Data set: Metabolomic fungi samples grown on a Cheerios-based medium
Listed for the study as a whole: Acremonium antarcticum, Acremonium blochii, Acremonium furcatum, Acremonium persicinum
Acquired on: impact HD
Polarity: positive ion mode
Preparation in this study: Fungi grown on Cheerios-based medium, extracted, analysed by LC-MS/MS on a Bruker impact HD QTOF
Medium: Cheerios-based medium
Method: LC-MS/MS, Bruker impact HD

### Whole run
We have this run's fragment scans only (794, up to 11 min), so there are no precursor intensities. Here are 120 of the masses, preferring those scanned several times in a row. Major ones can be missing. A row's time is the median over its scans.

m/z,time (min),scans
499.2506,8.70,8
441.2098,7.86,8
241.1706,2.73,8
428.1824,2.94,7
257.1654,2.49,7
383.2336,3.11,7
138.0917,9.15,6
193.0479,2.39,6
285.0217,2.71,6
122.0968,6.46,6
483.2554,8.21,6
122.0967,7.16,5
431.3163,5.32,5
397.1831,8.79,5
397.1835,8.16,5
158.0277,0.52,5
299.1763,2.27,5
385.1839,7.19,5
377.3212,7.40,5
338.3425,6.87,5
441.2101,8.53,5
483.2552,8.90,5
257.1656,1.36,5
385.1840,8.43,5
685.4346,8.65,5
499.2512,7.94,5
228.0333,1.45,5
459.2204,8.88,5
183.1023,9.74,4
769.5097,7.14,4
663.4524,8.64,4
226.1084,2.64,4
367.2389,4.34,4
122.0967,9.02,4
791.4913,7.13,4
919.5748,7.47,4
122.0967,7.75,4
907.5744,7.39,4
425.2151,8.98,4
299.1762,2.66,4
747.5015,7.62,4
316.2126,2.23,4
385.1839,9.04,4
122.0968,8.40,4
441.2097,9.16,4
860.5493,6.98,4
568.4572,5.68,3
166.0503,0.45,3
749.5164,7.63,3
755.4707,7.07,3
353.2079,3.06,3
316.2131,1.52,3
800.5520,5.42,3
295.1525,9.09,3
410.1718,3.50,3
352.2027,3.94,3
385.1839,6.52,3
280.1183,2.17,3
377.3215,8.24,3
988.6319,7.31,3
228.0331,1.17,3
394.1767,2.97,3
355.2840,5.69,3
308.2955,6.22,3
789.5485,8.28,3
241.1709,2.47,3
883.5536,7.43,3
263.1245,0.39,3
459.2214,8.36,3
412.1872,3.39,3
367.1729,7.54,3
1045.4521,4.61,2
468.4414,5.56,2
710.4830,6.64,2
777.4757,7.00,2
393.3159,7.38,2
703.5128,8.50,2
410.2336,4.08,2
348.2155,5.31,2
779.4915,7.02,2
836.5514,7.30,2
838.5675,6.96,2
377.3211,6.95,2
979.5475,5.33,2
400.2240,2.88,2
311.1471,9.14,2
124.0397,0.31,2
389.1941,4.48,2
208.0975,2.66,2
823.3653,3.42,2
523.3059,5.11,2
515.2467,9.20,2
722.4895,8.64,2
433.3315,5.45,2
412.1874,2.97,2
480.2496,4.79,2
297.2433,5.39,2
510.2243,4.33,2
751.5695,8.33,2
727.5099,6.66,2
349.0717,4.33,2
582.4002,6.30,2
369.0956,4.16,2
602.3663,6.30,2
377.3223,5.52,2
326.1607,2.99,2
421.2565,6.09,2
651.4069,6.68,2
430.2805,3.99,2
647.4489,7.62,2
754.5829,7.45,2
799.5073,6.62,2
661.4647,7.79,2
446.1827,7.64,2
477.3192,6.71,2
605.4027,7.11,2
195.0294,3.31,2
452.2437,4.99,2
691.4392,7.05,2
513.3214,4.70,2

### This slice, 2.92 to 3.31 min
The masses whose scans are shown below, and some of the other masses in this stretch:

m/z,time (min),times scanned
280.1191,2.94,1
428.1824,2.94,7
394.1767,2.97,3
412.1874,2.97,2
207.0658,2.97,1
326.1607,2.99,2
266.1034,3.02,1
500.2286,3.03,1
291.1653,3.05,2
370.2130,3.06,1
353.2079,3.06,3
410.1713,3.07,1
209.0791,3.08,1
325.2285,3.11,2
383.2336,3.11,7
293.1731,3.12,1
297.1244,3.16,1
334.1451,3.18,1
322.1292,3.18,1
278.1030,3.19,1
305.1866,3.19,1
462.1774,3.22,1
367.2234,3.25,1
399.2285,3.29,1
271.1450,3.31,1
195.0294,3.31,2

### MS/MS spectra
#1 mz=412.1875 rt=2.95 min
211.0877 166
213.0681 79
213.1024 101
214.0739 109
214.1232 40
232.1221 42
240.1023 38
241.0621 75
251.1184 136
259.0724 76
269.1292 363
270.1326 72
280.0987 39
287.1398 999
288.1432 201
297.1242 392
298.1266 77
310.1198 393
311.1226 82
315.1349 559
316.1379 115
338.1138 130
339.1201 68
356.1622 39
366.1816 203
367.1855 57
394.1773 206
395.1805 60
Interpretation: C22H26N3O5+; most likely C22H25N3O5 as [M+H]+. No structure assigned.
Possible structures for C22H25N3O5 [M+H]+ (probability): 12,13-dihydroxyfumitremorgin C, COc1ccc2c3c([nH]c2c1)C(C=C(C)C)N1C(=O)C2CCCN2C(=O)C1(O)C3O: 0.11; not listed: 0.89
Peaks: 394.1773 C22H24N3O4+; 366.1816 C21H24N3O3+; 338.1138 C18H16N3O4+; 315.1349 C17H19N2O4+; 310.1198 C17H16N3O3+; 297.1242 C17H17N2O3+; 287.1398 C16H19N2O3+; 269.1292 C16H17N2O2+; 259.0724 C13H11N2O4+; 251.1184 C16H15N2O+; 241.0621 C13H9N2O3+; 214.1232 C14H16NO+; 214.0739 C12H10N2O2+•; 213.1024 C13H13N2O+; 211.0877 C13H11N2O+

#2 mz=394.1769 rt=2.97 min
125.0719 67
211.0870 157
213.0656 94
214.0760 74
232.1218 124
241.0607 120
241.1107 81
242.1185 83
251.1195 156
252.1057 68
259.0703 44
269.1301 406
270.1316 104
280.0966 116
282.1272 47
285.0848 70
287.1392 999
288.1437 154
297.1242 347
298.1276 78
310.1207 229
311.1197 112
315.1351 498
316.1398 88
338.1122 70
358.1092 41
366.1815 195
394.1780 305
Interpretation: Comes out with scan 1, and together they fit one molecule, C22H25N3O5, as [M+H]+ there and [M+H-H2O]+ here. The ion is then C22H24N3O4+.
Possible structures for C22H23N3O4 [M+H]+ (probability): 6-methoxyspirotryprostatin B, COc1ccc2c(c1)N=C(O)C21C=C2C(=O)N3CCCC3C(=O)N2C1C=C(C)C: 0.10; Epoxyfumitremorgin C, COc1ccc2c3c([nH]c2c1)C(C=C(C)C)N1C(=O)C2CCCN2C(=O)C12OC32: 0.09; COc1ccc2c(c1)C1(C=C3C(=O)N4CCCC4C(=O)N3C1C=C(C)C)C(=O)N2: 0.03; not listed: 0.78
Peaks: 394.1780 precursor; 366.1815 C21H24N3O3+; 315.1351 C17H19N2O4+; 311.1197 C21H15N2O+; 310.1207 C17H16N3O3+; 297.1242 C17H17N2O3+; 287.1392 C16H19N2O3+; 280.0966 C17H14NO3+; 269.1301 C16H17N2O2+; 251.1195 C16H15N2O+; 242.1185 C15H16NO2+; 241.0607 C13H9N2O3+; 232.1218 C13H16N2O2+•; 213.0656 C12H9N2O2+; 211.0870 C13H11N2O+; 125.0719 C6H9N2O+

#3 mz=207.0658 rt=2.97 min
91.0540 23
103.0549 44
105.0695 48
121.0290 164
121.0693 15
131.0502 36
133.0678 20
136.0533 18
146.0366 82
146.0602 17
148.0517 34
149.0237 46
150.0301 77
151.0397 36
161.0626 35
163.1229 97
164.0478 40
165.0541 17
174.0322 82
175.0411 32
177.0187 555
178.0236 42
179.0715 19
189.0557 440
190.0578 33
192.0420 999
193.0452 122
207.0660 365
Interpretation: Composition C11H11O4+; not identified further.
Peaks: 207.0660 precursor; 192.0420 C10H8O4+•; 189.0557 C11H9O3+; 177.0187 C9H5O4+; 149.0237 C8H5O3+; 121.0290 C7H5O2+; 105.0695 C8H9+; 103.0549 C8H7+

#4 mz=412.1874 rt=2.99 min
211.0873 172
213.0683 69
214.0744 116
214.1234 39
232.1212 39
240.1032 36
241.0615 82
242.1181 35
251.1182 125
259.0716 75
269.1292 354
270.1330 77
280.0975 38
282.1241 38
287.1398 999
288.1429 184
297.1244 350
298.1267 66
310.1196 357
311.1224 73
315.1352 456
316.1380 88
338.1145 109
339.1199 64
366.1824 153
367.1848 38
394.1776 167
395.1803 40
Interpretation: C22H26N3O5+; most likely C22H25N3O5 as [M+H]+. No structure assigned.
Possible structures for C22H25N3O5 [M+H]+ (probability): 12,13-dihydroxyfumitremorgin C, COc1ccc2c3c([nH]c2c1)C(C=C(C)C)N1C(=O)C2CCCN2C(=O)C1(O)C3O: 0.11; not listed: 0.89
Peaks: 394.1776 C22H24N3O4+; 366.1824 C21H24N3O3+; 338.1145 C18H16N3O4+; 315.1352 C17H19N2O4+; 310.1196 C17H16N3O3+; 297.1244 C17H17N2O3+; 287.1398 C16H19N2O3+; 269.1292 C16H17N2O2+; 259.0716 C13H11N2O4+; 251.1182 C16H15N2O+; 241.0615 C13H9N2O3+; 214.0744 C12H10N2O2+•; 211.0873 C13H11N2O+

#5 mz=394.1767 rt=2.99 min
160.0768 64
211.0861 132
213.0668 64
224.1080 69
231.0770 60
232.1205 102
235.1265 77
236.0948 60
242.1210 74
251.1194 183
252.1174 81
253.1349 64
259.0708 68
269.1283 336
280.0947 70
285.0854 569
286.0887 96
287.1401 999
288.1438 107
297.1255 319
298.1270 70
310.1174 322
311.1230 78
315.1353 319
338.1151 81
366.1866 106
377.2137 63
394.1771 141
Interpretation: Comes out with scan 1, and the two masses fit one molecule, C22H25N3O5, as [M+H]+ there and [M+H-H2O]+ here. That would make the ion C22H24N3O4+.
Possible structures for C22H23N3O4 [M+H]+ (probability): 6-methoxyspirotryprostatin B, COc1ccc2c(c1)N=C(O)C21C=C2C(=O)N3CCCC3C(=O)N2C1C=C(C)C: 0.10; Epoxyfumitremorgin C, COc1ccc2c3c([nH]c2c1)C(C=C(C)C)N1C(=O)C2CCCN2C(=O)C12OC32: 0.09; COc1ccc2c(c1)C1(C=C3C(=O)N4CCCC4C(=O)N3C1C=C(C)C)C(=O)N2: 0.03; not listed: 0.78
Peaks: 394.1771 precursor; 338.1151 C18H16N3O4+; 315.1353 C17H19N2O4+; 297.1255 C17H17N2O3+; 287.1401 C16H19N2O3+; 269.1283 C16H17N2O2+; 253.1349 C16H17N2O+; 251.1194 C16H15N2O+; 232.1205 C13H16N2O2+•; 231.0770 C12H11N2O3+; 224.1080 C15H14NO+; 213.0668 C12H9N2O2+; 160.0768 C10H10NO+

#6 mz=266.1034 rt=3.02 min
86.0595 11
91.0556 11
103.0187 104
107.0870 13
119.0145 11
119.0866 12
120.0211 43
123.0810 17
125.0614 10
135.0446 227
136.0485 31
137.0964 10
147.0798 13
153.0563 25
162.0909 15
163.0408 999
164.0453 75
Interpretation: Tentative composition C13H16NO5+. This scan alone may not settle the call.

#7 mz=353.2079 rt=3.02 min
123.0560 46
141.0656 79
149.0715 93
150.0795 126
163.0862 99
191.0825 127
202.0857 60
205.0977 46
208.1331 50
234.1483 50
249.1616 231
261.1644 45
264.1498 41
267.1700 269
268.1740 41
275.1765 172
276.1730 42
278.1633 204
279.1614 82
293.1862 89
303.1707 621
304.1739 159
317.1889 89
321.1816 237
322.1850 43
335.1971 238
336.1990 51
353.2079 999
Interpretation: Tentative composition C18H29N2O5+.
Peaks: 353.2079 precursor; 335.1971 C18H27N2O4+; 321.1816 C17H25N2O4+; 303.1707 C17H23N2O3+; 293.1862 C16H25N2O3+; 278.1633 C15H22N2O3+•; 275.1765 C16H23N2O2+; 267.1700 C14H23N2O3+; 249.1616 C14H21N2O2+; 208.1331 C12H18NO2+; 205.0977 C11H13N2O2+; 191.0825 C10H11N2O2+; 163.0862 C9H11N2O+; 150.0795 C8H10N2O+•; 149.0715 C8H9N2O+; 141.0656 C6H9N2O2+; 123.0560 C6H7N2O+

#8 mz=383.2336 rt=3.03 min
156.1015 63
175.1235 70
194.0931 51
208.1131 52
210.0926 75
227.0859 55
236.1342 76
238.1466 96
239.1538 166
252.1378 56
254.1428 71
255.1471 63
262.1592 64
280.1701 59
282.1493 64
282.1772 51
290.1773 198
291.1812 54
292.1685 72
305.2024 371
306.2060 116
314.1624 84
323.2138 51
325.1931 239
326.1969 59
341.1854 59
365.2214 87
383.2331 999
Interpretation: C23H31N2O3+; most likely C23H30N2O3 as [M+H]+. No structure assigned.
Possible structures for C23H30N2O3 [M+H]+ (probability): CCC12CCCN3CCc4c(n(c5ccccc45)C(C(=O)OCC(C)O)C1)C32: 0.14; not listed: 0.86
Peaks: 383.2331 precursor; 325.1931 C20H25N2O2+; 323.2138 C21H27N2O+; 314.1624 C18H22N2O3+•; 305.2024 C21H25N2+; 290.1773 C17H24NO3+; 282.1493 C18H20NO2+; 280.1701 C19H22NO+; 262.1592 C19H20N+; 254.1428 C16H18N2O+•; 238.1466 C16H18N2+•; 210.0926 C14H12NO+; 208.1131 C15H14N+; 175.1235 C11H15N2+; 156.1015 C8H14NO2+

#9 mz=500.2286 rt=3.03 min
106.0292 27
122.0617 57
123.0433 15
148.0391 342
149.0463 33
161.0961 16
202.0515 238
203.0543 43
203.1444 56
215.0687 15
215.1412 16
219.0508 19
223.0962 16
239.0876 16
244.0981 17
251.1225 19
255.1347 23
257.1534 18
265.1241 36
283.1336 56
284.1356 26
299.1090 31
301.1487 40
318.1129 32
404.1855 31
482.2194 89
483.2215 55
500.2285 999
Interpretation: C27H34NO8+; most likely C27H33NO8 as [M+H]+. No structure assigned. Likely class: Steroids and steroid derivatives.
Possible structures for C27H33NO8 [M+H]+ (probability): 1,11-dideacetyl pyripyropene A, CC(=O)OC1CC2C(C)(CO)C(O)CCC2(C)C2C(O)c3c(cc(-c4cccnc4)oc3=O)OC12C: 0.10; COC1OCC2(C)C(CCC3(C)C2CC(O)C2(C)Oc4cc(-c5cccnc5)oc(=O)c4C(O)C32)O1: 0.06; CC(=O)OCC1(C)C(O)CCC2(C)C1CC(O)C1(C)Oc3cc(-c4cccnc4)oc(=O)c3C(O)C21 (in silico): 0.06; not listed: 0.78
Peaks: 500.2285 precursor; 482.2194 C27H32NO7+; 404.1855 C25H26NO4+; 283.1336 C18H19O3+; 265.1241 C18H17O2+; 257.1534 C17H21O2+; 244.0981 C14H14NO3+; 223.0962 C12H15O4+; 219.0508 C8H11O7+; 203.1444 C14H19O+; 202.0515 C11H8NO3+; 161.0961 C11H13O+; 148.0391 C8H6NO2+; 106.0292 C6H4NO+

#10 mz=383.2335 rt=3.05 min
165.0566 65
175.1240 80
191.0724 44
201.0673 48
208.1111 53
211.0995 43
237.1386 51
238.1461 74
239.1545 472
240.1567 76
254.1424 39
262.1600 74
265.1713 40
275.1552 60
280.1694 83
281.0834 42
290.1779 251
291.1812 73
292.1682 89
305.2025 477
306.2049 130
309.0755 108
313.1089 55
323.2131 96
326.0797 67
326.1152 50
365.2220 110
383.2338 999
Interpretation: C23H31N2O3+; most likely C23H30N2O3 as [M+H]+. No structure assigned.
Possible structures for C23H30N2O3 [M+H]+ (probability): C=CC(C)(C)c1[nH]c2cccc3c2c1CC1N(C)CC(C)C(OC(C)=O)C31O (in silico): 0.10; C=CC(C)(C)c1[nH]c2cccc3c2c1C(O)C1C3C(OC(C)=O)C(C)CN1C (in silico): 0.03; not listed: 0.87
Peaks: 383.2338 precursor; 365.2220 C23H29N2O2+; 323.2131 C21H27N2O+; 305.2025 C21H25N2+; 290.1779 C20H22N2+•; 280.1694 C19H22NO+; 265.1713 C18H21N2+; 262.1600 C19H20N+; 239.1545 C16H19N2+; 238.1461 C16H18N2+•; 237.1386 C16H17N2+; 208.1111 C12H16O3+•; 201.0673 C11H9N2O2+; 175.1240 C11H15N2+

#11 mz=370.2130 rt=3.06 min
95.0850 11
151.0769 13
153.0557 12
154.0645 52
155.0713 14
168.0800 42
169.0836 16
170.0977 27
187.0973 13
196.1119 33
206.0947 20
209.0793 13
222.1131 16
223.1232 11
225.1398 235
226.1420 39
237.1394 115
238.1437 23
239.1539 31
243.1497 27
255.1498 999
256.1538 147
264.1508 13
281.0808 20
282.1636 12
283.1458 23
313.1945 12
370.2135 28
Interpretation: Tentative composition C21H28N3O3+.
Peaks: 370.2135 precursor; 255.1498 C16H19N2O+; 237.1394 C16H17N2+; 225.1398 C15H17N2+

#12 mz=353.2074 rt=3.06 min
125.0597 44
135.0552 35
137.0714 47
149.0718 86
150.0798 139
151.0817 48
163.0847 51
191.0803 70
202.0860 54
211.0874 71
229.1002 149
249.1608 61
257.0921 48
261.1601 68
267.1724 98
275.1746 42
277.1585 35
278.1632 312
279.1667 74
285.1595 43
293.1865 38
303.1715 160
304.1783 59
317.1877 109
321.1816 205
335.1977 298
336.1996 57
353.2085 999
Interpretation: Tentative composition C18H29N2O5+.
Peaks: 353.2085 precursor; 335.1977 C18H27N2O4+; 321.1816 C17H25N2O4+; 317.1877 C18H25N2O3+; 304.1783 C17H24N2O3+•; 303.1715 C17H23N2O3+; 293.1865 C16H25N2O3+; 285.1595 C17H21N2O2+; 278.1632 C15H22N2O3+•; 267.1724 C14H23N2O3+; 261.1601 C15H21N2O2+; 249.1608 C14H21N2O2+; 150.0798 C8H10N2O+•; 149.0718 C8H9N2O+; 137.0714 C7H9N2O+; 135.0552 C7H7N2O+; 125.0597 C7H9O2+

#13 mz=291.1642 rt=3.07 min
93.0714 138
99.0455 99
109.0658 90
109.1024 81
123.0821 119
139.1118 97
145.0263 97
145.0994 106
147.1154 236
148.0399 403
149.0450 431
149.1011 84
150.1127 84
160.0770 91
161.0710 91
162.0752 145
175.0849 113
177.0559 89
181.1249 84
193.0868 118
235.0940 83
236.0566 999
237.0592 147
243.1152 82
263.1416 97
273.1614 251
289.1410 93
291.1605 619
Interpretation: By mass alone: 150.1127 C6H16NO3+.

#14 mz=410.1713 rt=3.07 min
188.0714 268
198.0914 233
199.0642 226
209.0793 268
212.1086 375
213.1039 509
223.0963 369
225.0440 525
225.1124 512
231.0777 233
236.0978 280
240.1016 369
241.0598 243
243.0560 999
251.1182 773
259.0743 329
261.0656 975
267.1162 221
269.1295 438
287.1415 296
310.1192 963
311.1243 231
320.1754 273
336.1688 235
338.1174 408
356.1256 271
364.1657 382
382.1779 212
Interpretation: Tentative composition C22H24N3O5+. This ion alone may not settle the call.
Peaks: 382.1779 C21H24N3O4+; 364.1657 C21H22N3O3+; 356.1256 C18H18N3O5+; 338.1174 C20H18O5+•; 320.1754 C20H22N3O+; 310.1192 C17H16N3O3+; 287.1415 C19H17N3+•; 269.1295 C16H17N2O2+; 261.0656 C16H9N2O2+; 259.0743 C16H9N3O+•; 251.1182 C16H15N2O+; 231.0777 C12H11N2O3+; 225.1124 C12H17O4+; 223.0963 C12H15O4+; 213.1039 C13H13N2O+; 212.1086 C14H14NO+; 209.0793 C9H11N3O3+•; 199.0642 C12H9NO2+•; 198.0914 C13H12NO+; 188.0714 C11H10NO2+

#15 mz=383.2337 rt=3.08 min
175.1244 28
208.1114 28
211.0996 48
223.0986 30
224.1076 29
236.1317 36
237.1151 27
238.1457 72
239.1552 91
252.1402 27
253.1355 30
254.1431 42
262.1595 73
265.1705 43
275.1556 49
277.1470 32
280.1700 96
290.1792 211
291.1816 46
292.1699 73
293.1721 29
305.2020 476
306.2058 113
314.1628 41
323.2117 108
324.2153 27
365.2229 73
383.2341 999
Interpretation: C23H31N2O3+; most likely C23H30N2O3 as [M+H]+. No structure assigned. Likely class: Ergoline and derivatives.
Possible structures for C23H30N2O3 [M+H]+ (probability): C=CC(C)(C)c1[nH]c2cccc3c2c1CC1N(C)CC(C)C(OC(C)=O)C31O (in silico): 0.10; C=CC(C)(C)c1[nH]c2cccc3c2c1C(O)C1C3C(OC(C)=O)C(C)CN1C (in silico): 0.03; not listed: 0.87
Peaks: 383.2341 precursor; 365.2229 C23H29N2O2+; 323.2117 C21H27N2O+; 305.2020 C21H25N2+; 292.1699 C20H22NO+; 290.1792 C20H22N2+•; 280.1700 C19H22NO+; 265.1705 C18H21N2+; 262.1595 C19H20N+; 253.1355 C16H17N2O+; 252.1402 C17H18NO+; 239.1552 C16H19N2+; 238.1457 C13H20NO3+; 224.1076 C15H14NO+; 211.0996 C14H13NO+•; 175.1244 C11H15N2+

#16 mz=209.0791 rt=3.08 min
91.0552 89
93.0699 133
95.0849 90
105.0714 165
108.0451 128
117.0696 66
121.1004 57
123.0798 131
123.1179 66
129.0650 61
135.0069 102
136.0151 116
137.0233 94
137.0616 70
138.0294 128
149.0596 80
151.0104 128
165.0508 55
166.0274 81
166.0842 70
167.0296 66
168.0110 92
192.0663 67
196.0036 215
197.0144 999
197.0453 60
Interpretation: By mass alone: 117.0696 C9H9+, 93.0699 C7H9+.

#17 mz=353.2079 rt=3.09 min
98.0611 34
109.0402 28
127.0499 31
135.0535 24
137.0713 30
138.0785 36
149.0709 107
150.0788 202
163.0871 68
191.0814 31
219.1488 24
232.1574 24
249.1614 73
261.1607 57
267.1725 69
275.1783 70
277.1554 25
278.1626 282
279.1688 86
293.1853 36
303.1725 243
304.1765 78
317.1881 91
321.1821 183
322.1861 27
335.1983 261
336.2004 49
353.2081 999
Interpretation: Tentative composition C18H29N2O5+.
Peaks: 353.2081 precursor; 335.1983 C18H27N2O4+; 321.1821 C17H25N2O4+; 317.1881 C18H25N2O3+; 303.1725 C17H23N2O3+; 278.1626 C15H22N2O3+•; 277.1554 C15H21N2O3+; 267.1725 C14H23N2O3+; 261.1607 C15H21N2O2+; 249.1614 C14H21N2O2+; 191.0814 C10H11N2O2+; 163.0871 C9H11N2O+; 150.0788 C8H10N2O+•; 149.0709 C8H9N2O+; 138.0785 C7H10N2O+•; 137.0713 C7H9N2O+; 127.0499 C5H7N2O2+; 109.0402 C5H5N2O+; 98.0611 C5H8NO+

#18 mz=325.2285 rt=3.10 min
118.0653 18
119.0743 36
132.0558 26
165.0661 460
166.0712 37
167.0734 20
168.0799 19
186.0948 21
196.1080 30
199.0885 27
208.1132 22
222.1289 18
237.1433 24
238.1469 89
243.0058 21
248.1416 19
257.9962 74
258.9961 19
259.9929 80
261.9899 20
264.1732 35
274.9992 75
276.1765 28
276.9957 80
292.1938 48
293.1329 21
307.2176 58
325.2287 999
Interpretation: Losses from the precursor: H2O to 307.2176.

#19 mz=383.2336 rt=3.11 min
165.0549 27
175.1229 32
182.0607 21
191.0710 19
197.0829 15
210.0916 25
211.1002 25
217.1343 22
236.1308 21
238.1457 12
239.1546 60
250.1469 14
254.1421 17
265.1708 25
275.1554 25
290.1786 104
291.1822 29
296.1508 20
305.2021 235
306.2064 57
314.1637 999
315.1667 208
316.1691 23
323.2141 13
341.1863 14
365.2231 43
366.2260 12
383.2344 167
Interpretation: C23H31N2O3+; most likely C23H30N2O3 as [M+H]+. No structure assigned. Likely class: Ergoline and derivatives.
Possible structures for C23H30N2O3 [M+H]+ (probability): C=CC(C)(C)c1[nH]c2cccc3c2c1CC1N(C)CC(C)C(OC(C)=O)C31O (in silico): 0.17; not listed: 0.83
Peaks: 383.2344 precursor; 365.2231 C23H29N2O2+; 314.1637 C18H22N2O3+•; 305.2021 C21H25N2+; 290.1786 C20H22N2+•; 239.1546 C16H19N2+

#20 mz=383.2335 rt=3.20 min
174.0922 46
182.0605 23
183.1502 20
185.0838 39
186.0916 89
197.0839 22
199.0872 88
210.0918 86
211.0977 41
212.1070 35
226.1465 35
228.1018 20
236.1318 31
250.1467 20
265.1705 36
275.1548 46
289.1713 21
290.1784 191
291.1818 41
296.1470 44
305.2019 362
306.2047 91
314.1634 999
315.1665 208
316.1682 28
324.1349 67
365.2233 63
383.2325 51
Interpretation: C23H31N2O3+; most likely C23H30N2O3 as [M+H]+. No structure assigned.
Possible structures for C23H30N2O3 [M+H]+ (probability): C=CC(C)(C)c1[nH]c2cccc3c2c1CC1N(C)CC(C)C(OC(C)=O)C31O (in silico): 0.17; not listed: 0.83
Peaks: 383.2325 precursor; 365.2233 C23H29N2O2+; 314.1634 C18H22N2O3+•; 305.2019 C21H25N2+; 290.1784 C20H22N2+•; 210.0918 C14H12NO+; 199.0872 C12H11N2O+; 186.0916 C12H12NO+; 174.0922 C11H12NO+

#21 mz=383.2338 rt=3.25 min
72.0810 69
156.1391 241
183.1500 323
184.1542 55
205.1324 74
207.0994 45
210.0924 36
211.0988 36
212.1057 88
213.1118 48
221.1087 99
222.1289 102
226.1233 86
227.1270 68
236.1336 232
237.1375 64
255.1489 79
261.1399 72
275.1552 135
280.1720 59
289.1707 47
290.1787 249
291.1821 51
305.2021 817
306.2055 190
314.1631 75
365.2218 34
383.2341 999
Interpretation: C23H31N2O3+; most likely C23H30N2O3 as [M+H]+. No structure assigned.
Peaks: 383.2341 precursor; 305.2021 C21H25N2+; 290.1787 C20H22N2+•; 289.1707 C20H21N2+; 255.1489 C16H19N2O+; 226.1233 C15H16NO+; 222.1289 C16H16N+; 221.1087 C15H13N2+; 210.0924 C14H12NO+; 183.1500 C10H19N2O+; 156.1391 C9H18NO+; 72.0810 C4H10N+

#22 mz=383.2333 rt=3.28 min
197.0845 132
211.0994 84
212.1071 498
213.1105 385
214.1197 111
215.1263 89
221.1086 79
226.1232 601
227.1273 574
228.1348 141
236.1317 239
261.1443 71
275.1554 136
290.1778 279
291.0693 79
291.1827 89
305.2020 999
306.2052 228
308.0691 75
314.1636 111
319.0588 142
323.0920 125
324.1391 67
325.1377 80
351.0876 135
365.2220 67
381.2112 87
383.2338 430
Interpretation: C23H31N2O3+; most likely C23H30N2O3 as [M+H]+. No structure assigned.
Peaks: 383.2338 precursor; 365.2220 C23H29N2O2+; 314.1636 C18H22N2O3+•; 305.2020 C21H25N2+; 290.1778 C20H22N2+•; 236.1317 C16H16N2+•; 226.1232 C15H16NO+; 221.1086 C15H13N2+; 212.1071 C14H14NO+; 197.0845 C13H11NO+•

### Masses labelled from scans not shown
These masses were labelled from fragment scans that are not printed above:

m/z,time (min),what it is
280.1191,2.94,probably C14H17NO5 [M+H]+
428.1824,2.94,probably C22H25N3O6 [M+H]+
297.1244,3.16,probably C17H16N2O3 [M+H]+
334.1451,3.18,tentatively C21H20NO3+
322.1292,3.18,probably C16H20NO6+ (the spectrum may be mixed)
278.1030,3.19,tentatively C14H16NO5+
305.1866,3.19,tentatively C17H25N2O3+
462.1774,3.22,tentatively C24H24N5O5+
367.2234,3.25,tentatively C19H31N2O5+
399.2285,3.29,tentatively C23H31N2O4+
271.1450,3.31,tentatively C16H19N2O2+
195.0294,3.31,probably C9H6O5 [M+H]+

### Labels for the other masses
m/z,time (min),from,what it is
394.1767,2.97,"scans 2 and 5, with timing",probably [M+H-H2O]+ of the molecule that gives 412.1874 (C22H25N3O5)
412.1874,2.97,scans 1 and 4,probably C22H25N3O5 [M+H]+
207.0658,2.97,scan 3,C11H11O4+
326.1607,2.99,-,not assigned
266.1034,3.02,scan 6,tentatively C13H16NO5+
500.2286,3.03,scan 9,probably C27H33NO8 [M+H]+
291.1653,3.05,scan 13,not assigned
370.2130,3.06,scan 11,tentatively C21H28N3O3+
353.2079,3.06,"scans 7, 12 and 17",tentatively C18H29N2O5+
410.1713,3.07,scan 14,tentatively C22H24N3O5+
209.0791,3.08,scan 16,not assigned
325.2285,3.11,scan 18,not assigned
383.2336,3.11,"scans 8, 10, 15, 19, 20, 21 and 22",probably C23H30N2O3 [M+H]+
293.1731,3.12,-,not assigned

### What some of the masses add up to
- At 2.97 min, 2 masses probably come from one molecule, C22H25N3O5: 412.1874 [M+H]+ and 394.1767 [M+H-H2O]+.